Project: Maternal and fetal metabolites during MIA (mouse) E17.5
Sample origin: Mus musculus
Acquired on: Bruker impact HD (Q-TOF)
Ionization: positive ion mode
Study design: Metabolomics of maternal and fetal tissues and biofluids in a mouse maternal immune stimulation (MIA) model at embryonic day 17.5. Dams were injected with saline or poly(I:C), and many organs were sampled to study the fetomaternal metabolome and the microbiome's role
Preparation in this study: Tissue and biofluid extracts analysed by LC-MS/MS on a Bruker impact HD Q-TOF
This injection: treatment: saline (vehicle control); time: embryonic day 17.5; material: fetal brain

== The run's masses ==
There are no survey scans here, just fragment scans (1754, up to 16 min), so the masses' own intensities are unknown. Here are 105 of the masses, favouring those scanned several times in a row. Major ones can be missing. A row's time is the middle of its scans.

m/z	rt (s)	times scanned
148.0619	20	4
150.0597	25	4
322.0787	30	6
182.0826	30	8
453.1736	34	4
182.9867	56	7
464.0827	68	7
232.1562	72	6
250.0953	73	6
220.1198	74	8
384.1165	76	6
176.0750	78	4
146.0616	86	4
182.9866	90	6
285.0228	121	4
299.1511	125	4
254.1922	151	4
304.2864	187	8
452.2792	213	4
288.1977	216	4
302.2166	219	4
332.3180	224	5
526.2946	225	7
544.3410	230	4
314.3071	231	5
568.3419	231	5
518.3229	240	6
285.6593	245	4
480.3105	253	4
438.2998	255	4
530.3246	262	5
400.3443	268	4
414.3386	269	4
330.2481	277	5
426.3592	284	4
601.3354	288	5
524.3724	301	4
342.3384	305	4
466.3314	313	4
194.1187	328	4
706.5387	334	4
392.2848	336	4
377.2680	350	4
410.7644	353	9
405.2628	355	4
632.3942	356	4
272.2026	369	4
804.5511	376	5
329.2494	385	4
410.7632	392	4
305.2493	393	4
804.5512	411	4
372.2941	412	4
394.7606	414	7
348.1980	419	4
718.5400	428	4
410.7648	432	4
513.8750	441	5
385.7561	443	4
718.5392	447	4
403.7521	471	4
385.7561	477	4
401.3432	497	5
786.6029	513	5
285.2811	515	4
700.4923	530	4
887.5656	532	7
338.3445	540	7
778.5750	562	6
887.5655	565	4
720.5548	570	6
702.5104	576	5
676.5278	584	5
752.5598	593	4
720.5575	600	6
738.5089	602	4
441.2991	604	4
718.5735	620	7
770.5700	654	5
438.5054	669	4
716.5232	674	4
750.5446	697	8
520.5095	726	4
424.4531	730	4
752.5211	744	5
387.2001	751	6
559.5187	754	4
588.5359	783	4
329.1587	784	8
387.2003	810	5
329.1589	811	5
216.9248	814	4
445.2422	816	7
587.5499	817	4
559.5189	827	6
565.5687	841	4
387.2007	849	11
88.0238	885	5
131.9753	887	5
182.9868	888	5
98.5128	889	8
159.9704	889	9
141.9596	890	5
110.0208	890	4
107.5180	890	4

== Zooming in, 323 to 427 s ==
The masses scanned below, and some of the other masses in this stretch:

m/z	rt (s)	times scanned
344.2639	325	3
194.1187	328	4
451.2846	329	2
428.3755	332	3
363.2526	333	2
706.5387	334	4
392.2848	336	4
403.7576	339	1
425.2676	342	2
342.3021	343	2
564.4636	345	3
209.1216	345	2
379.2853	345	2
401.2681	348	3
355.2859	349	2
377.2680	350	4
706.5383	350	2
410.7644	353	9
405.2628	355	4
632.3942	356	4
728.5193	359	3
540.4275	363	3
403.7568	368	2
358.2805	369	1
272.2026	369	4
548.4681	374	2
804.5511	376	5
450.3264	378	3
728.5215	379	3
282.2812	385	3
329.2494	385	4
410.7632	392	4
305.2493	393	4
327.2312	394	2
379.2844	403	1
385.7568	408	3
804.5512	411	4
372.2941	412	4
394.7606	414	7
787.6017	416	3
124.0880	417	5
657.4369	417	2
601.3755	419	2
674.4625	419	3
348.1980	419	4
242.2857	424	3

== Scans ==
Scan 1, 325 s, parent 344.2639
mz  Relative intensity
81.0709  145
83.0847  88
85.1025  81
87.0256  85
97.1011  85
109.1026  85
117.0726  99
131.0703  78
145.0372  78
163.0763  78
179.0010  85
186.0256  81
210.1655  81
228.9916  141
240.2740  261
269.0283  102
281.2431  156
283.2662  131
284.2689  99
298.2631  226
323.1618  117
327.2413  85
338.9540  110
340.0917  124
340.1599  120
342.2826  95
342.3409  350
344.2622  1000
Small ions: 109.1026 C8H13+, 97.1011 C7H13+, 85.1025 C6H13+, 83.0847 C6H11+, 81.0709 C6H9+. No formula scored well. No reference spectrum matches.

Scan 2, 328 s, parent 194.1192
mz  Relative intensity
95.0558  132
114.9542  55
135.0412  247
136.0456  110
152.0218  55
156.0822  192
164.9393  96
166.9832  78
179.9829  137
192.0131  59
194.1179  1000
The ion is C11H16NO2+. A better scan would help confirm this.

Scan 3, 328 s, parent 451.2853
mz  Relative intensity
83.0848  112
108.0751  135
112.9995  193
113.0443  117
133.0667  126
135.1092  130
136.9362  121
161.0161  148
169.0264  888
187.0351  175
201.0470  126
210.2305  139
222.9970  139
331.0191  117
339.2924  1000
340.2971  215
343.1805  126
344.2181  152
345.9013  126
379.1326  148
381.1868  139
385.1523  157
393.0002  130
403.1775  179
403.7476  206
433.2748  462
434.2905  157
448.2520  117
Precursor loses H2O to 433.2748. Small ions: 83.0848 C6H11+. No formula scored well. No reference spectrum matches.

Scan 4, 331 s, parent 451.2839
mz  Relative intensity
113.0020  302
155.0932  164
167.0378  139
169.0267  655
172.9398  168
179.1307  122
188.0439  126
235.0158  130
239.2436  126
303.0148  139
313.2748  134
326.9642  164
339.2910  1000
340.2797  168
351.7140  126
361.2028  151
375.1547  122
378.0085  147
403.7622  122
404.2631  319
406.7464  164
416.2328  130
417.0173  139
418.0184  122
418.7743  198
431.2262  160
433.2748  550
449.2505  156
Precursor loses H2O to 433.2748. No formula scored well. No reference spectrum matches.

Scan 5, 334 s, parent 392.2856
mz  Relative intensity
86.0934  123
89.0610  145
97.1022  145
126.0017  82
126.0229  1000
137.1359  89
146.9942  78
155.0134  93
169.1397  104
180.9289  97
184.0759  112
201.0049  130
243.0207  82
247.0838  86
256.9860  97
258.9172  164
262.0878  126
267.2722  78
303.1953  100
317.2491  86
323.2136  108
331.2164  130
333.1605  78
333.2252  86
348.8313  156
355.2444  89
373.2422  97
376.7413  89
Tentatively Tau-C18:0, CCCCCCCCCCCCCCCCCC(=O)NCCS(=O)(=O)O or a related isomer (C20H41NO4S, [M+H]+). A better scan would help confirm this. Estimated probability 0.52.
Ranked candidates for C20H41NO4S [M+H]+: 0.31 Tau-C18:0, CCCCCCCCCCCCCCCCCC(=O)NCCS(=O)(=O)O; 0.69 something else

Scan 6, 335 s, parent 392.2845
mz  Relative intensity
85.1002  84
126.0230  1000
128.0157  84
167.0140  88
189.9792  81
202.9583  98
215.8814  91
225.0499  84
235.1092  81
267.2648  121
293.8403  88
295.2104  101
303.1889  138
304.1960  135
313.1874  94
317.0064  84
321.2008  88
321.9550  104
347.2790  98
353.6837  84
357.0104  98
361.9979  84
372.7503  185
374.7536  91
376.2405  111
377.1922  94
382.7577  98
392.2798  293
Peaks explained: 304.1960 C15H30NO3S+, 295.2104 C18H31OS+, 126.0230 C2H8NO3S+. Tentatively Tau-C18:0, CCCCCCCCCCCCCCCCCC(=O)NCCS(=O)(=O)O or a related isomer (C20H41NO4S, [M+H]+). Estimated probability 0.56.
Ranked candidates for C20H41NO4S [M+H]+: 0.44 Tau-C18:0, CCCCCCCCCCCCCCCCCC(=O)NCCS(=O)(=O)O; 0.56 something else

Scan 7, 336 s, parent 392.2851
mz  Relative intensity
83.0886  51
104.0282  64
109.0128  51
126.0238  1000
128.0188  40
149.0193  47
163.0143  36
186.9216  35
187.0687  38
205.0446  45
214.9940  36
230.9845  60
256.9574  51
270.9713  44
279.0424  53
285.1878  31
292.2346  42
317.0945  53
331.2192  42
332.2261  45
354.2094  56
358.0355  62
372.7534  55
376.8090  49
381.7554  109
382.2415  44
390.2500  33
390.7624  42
Assigned ions: 332.2261 C17H34NO3S+, 292.2346 C15H34NO2S+, 126.0238 C2H8NO3S+. [M+H]+ of C20H41NO4S; probably Tau-C18:0, CCCCCCCCCCCCCCCCCC(=O)NCCS(=O)(=O)O or a near isomer. Estimated probability 0.79. Likely class: Fatty Acyls.

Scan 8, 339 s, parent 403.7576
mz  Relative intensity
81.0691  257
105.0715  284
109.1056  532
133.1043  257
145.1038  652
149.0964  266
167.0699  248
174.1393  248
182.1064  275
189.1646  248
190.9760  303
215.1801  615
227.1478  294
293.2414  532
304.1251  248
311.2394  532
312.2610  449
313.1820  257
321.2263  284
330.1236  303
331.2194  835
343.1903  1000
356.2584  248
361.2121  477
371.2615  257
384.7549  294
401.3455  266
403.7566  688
Small ions: 105.0715 C8H9+. No formula scored well. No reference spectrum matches.

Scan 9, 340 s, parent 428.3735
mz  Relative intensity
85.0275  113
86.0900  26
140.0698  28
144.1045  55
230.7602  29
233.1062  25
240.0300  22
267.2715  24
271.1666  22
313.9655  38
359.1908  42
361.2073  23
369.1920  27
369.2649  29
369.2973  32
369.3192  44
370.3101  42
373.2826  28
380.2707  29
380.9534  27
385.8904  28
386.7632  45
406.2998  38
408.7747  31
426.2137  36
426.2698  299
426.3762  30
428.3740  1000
Ion formula probably C25H50NO4+.

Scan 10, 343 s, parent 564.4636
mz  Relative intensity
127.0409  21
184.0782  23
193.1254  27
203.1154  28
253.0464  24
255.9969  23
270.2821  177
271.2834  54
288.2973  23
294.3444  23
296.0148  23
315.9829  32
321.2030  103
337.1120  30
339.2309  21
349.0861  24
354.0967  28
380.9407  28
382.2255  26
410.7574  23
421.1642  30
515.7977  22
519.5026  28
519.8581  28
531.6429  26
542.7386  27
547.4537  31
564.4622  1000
Peaks explained: 270.2821 C17H36NO+, 184.0782 C12H10NO+, 127.0409 C6H7O3+. Ion formula probably C34H62NO5+.

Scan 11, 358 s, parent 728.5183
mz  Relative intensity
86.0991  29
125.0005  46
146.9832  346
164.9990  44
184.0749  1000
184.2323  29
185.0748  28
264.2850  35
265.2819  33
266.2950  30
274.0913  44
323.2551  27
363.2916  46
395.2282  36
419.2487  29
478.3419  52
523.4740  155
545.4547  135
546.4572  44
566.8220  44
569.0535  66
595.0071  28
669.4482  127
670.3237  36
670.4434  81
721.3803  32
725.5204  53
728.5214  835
Precursor loses C3H9N to 669.4482. Fragment formulas: 670.4434 C34H66NNaO8P+, 669.4482 C35H67NaO8P+, 146.9832 C2H5NaO4P+. Ion formula probably C38H76NNaO8P+. Estimated probability 0.87. Likely class: Glycerophospholipids.

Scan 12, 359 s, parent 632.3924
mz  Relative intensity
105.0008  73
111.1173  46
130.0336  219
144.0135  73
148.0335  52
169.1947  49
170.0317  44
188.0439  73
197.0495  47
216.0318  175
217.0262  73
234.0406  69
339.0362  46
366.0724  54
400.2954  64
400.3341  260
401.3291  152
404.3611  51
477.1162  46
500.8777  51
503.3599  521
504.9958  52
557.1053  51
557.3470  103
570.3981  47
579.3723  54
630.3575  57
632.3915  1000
Small ions: 169.1947 C12H25+, 111.1173 C8H15+. No formula scored well. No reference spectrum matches.

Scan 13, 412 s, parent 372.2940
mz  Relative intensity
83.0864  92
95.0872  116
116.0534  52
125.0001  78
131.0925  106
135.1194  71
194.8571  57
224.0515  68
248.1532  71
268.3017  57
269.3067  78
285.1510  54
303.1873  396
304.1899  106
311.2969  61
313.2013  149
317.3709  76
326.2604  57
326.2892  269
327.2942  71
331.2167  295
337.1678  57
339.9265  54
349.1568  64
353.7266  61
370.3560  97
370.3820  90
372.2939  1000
Precursor loses CH2O2 to 326.2892. Ion formula probably C21H42NO2S+. A better scan would help confirm this.

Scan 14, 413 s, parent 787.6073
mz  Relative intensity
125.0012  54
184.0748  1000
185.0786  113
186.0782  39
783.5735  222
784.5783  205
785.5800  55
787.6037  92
Ion formula probably C44H85NO8P+. Estimated probability 0.89. Likely class: Glycerophospholipids. The selected precursor is its M+1 isotope peak.

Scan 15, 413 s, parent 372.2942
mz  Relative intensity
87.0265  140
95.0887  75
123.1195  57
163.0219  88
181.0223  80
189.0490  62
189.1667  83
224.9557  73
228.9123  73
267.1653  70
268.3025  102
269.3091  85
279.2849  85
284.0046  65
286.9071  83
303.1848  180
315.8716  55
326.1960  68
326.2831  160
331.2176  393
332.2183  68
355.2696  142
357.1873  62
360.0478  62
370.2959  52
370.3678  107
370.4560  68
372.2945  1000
Precursor loses NH3 to 355.2696. Ion formula probably C21H42NO2S+. A better scan would help confirm this.

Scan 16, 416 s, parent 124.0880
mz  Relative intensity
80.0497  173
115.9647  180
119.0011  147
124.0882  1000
Ion formula probably C6H10N3+. A better scan would help confirm this.

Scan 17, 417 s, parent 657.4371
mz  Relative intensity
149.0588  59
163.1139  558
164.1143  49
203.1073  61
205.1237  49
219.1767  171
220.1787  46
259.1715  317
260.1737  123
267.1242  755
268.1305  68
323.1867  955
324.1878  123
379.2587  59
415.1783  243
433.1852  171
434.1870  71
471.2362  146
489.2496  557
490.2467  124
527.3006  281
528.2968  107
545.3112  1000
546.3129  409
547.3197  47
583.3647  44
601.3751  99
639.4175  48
Assigned product ions: 545.3112 C31H45O8+, 323.1867 C18H27O5+, 267.1242 C14H19O5+, 163.1139 C11H15O+. Tentatively CC(C)(C)c1cc(CCC(=O)OCC(CO)(CO)COC(=O)CCc2cc(C(C)(C)C)c(O)c(C(C)(C)C)c2)cc(C(C)(C)C)c1O or a related isomer (C39H60O8, [M+H]+). Estimated probability 0.52. Likely class: Benzene and substituted derivatives.
Ranked candidates for C39H60O8 [M+H]+: 0.35 CC(C)(C)c1cc(CCC(=O)OCC(CO)(CO)COC(=O)CCc2cc(C(C)(C)C)c(O)c(C(C)(C)C)c2)cc(C(C)(C)C)c1O; 0.04 CC(C)(C)c1cc(CCC(=O)OCC(C)(COC(=O)CCc2cc(C(C)(C)C)c(O)c(C(C)(C)C)c2)C(O)O)cc(C(C)(C)C)c1O; 0.61 something else

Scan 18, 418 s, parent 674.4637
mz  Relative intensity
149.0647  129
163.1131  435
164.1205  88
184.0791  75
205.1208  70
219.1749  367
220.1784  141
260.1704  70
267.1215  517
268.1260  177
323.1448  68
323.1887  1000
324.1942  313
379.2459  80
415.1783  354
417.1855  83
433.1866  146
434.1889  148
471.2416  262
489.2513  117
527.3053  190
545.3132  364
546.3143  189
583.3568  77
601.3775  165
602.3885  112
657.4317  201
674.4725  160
Elutes with scan 17, and the two masses fit one molecule, C39H60O8, as [M+H]+ there and [M+NH4]+ here. So this ion is probably C39H64NO8+.
Ranked candidates for C39H60O8 [M+NH4]+: 0.49 CC(C)(C)c1cc(CCC(=O)OCC(CO)(CO)COC(=O)CCc2cc(C(C)(C)C)c(O)c(C(C)(C)C)c2)cc(C(C)(C)C)c1O; 0.51 something else

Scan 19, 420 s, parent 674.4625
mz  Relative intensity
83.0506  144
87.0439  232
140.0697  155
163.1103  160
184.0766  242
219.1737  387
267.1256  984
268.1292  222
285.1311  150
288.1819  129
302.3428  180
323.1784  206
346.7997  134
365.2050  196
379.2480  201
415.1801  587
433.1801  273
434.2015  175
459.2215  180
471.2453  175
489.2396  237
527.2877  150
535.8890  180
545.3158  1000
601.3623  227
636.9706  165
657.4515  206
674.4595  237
Comes out with scan 17, and together they fit one molecule, C39H60O8, as [M+H]+ there and [M+NH4]+ here. So this ion is probably C39H64NO8+.

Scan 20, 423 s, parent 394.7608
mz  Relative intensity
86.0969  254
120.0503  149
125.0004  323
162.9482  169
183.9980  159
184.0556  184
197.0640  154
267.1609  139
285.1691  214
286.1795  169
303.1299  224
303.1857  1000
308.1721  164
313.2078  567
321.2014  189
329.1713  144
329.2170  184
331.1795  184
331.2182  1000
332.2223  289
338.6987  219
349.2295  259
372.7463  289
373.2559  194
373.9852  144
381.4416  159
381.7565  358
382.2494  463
Precursor loses C4H8 to 338.6987. Small ions: 86.0969 C5H12N+. Often a marker: 86.0969 (leucine or isoleucine immonium); isomers are possible. No formula scored well. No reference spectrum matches.

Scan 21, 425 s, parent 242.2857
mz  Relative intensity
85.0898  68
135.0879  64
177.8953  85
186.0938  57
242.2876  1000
Ion formula probably C16H36N+.

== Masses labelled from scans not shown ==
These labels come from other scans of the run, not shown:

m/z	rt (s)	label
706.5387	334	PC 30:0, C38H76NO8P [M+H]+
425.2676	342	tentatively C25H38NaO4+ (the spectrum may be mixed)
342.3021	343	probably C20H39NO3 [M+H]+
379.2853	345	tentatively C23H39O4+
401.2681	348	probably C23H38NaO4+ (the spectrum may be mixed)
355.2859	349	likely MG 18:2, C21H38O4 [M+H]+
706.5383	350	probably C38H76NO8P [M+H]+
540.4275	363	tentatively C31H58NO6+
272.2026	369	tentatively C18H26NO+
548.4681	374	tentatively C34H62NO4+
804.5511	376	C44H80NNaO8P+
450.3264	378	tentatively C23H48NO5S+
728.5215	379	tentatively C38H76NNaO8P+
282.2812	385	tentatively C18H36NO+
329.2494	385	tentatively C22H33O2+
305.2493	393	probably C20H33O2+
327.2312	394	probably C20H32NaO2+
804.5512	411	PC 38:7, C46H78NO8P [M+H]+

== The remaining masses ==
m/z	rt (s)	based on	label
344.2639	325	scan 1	no label
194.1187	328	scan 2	probably C11H16NO2+
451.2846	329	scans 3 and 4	no label
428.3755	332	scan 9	tentatively C25H50NO4+
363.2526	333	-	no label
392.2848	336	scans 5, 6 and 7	likely Tau-C18:0 or an isomer, C20H41NO4S [M+H]+
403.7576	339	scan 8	no label
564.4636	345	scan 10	tentatively C34H62NO5+
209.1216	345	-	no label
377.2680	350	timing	probably [M+Na]+ of the molecule that gives 355.2859 (likely MG 18:2)
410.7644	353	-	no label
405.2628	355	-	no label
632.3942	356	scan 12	no label
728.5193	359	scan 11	tentatively C38H76NNaO8P+
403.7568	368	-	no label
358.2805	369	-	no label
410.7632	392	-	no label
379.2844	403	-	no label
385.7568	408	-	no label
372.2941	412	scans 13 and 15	tentatively C21H42NO2S+
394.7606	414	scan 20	no label
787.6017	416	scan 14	perhaps an isotope peak of C44H85NO8P+
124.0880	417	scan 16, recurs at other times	tentatively C6H10N3+ (perhaps background, or a peak's tail)
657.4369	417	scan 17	tentatively CC(C)(C)c1cc(CCC(=O)OCC(CO)(CO)COC(=O)CCc2cc(C(C)(C)C)c(O)c(C(C)(C)C)c2)cc(C(C)(C)C)c1O or an isomer, C39H60O8 [M+H]+, usually a lab contaminant
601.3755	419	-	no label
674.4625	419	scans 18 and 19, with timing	probably [M+NH4]+ of the molecule that gives 657.4369 (C39H60O8), usually a lab contaminant
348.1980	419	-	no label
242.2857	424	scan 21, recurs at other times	tentatively C16H36N+ (perhaps background, or a peak's tail)

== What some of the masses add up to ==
- At 349 s, 2 masses probably come from one molecule, likely MG 18:2 (C21H38O4): 355.2859 [M+H]+ and 377.2680 [M+Na]+.
- At 417 s, 2 masses probably come from one molecule, tentatively CC(C)(C)c1cc(CCC(=O)OCC(CO)(CO)COC(=O)CCc2cc(C(C)(C)C)c(O)c(C(C)(C)C)c2)cc(C(C)(C)C)c1O or an isomer (C39H60O8), usually a lab contaminant: 657.4369 [M+H]+ and 674.4625 [M+NH4]+.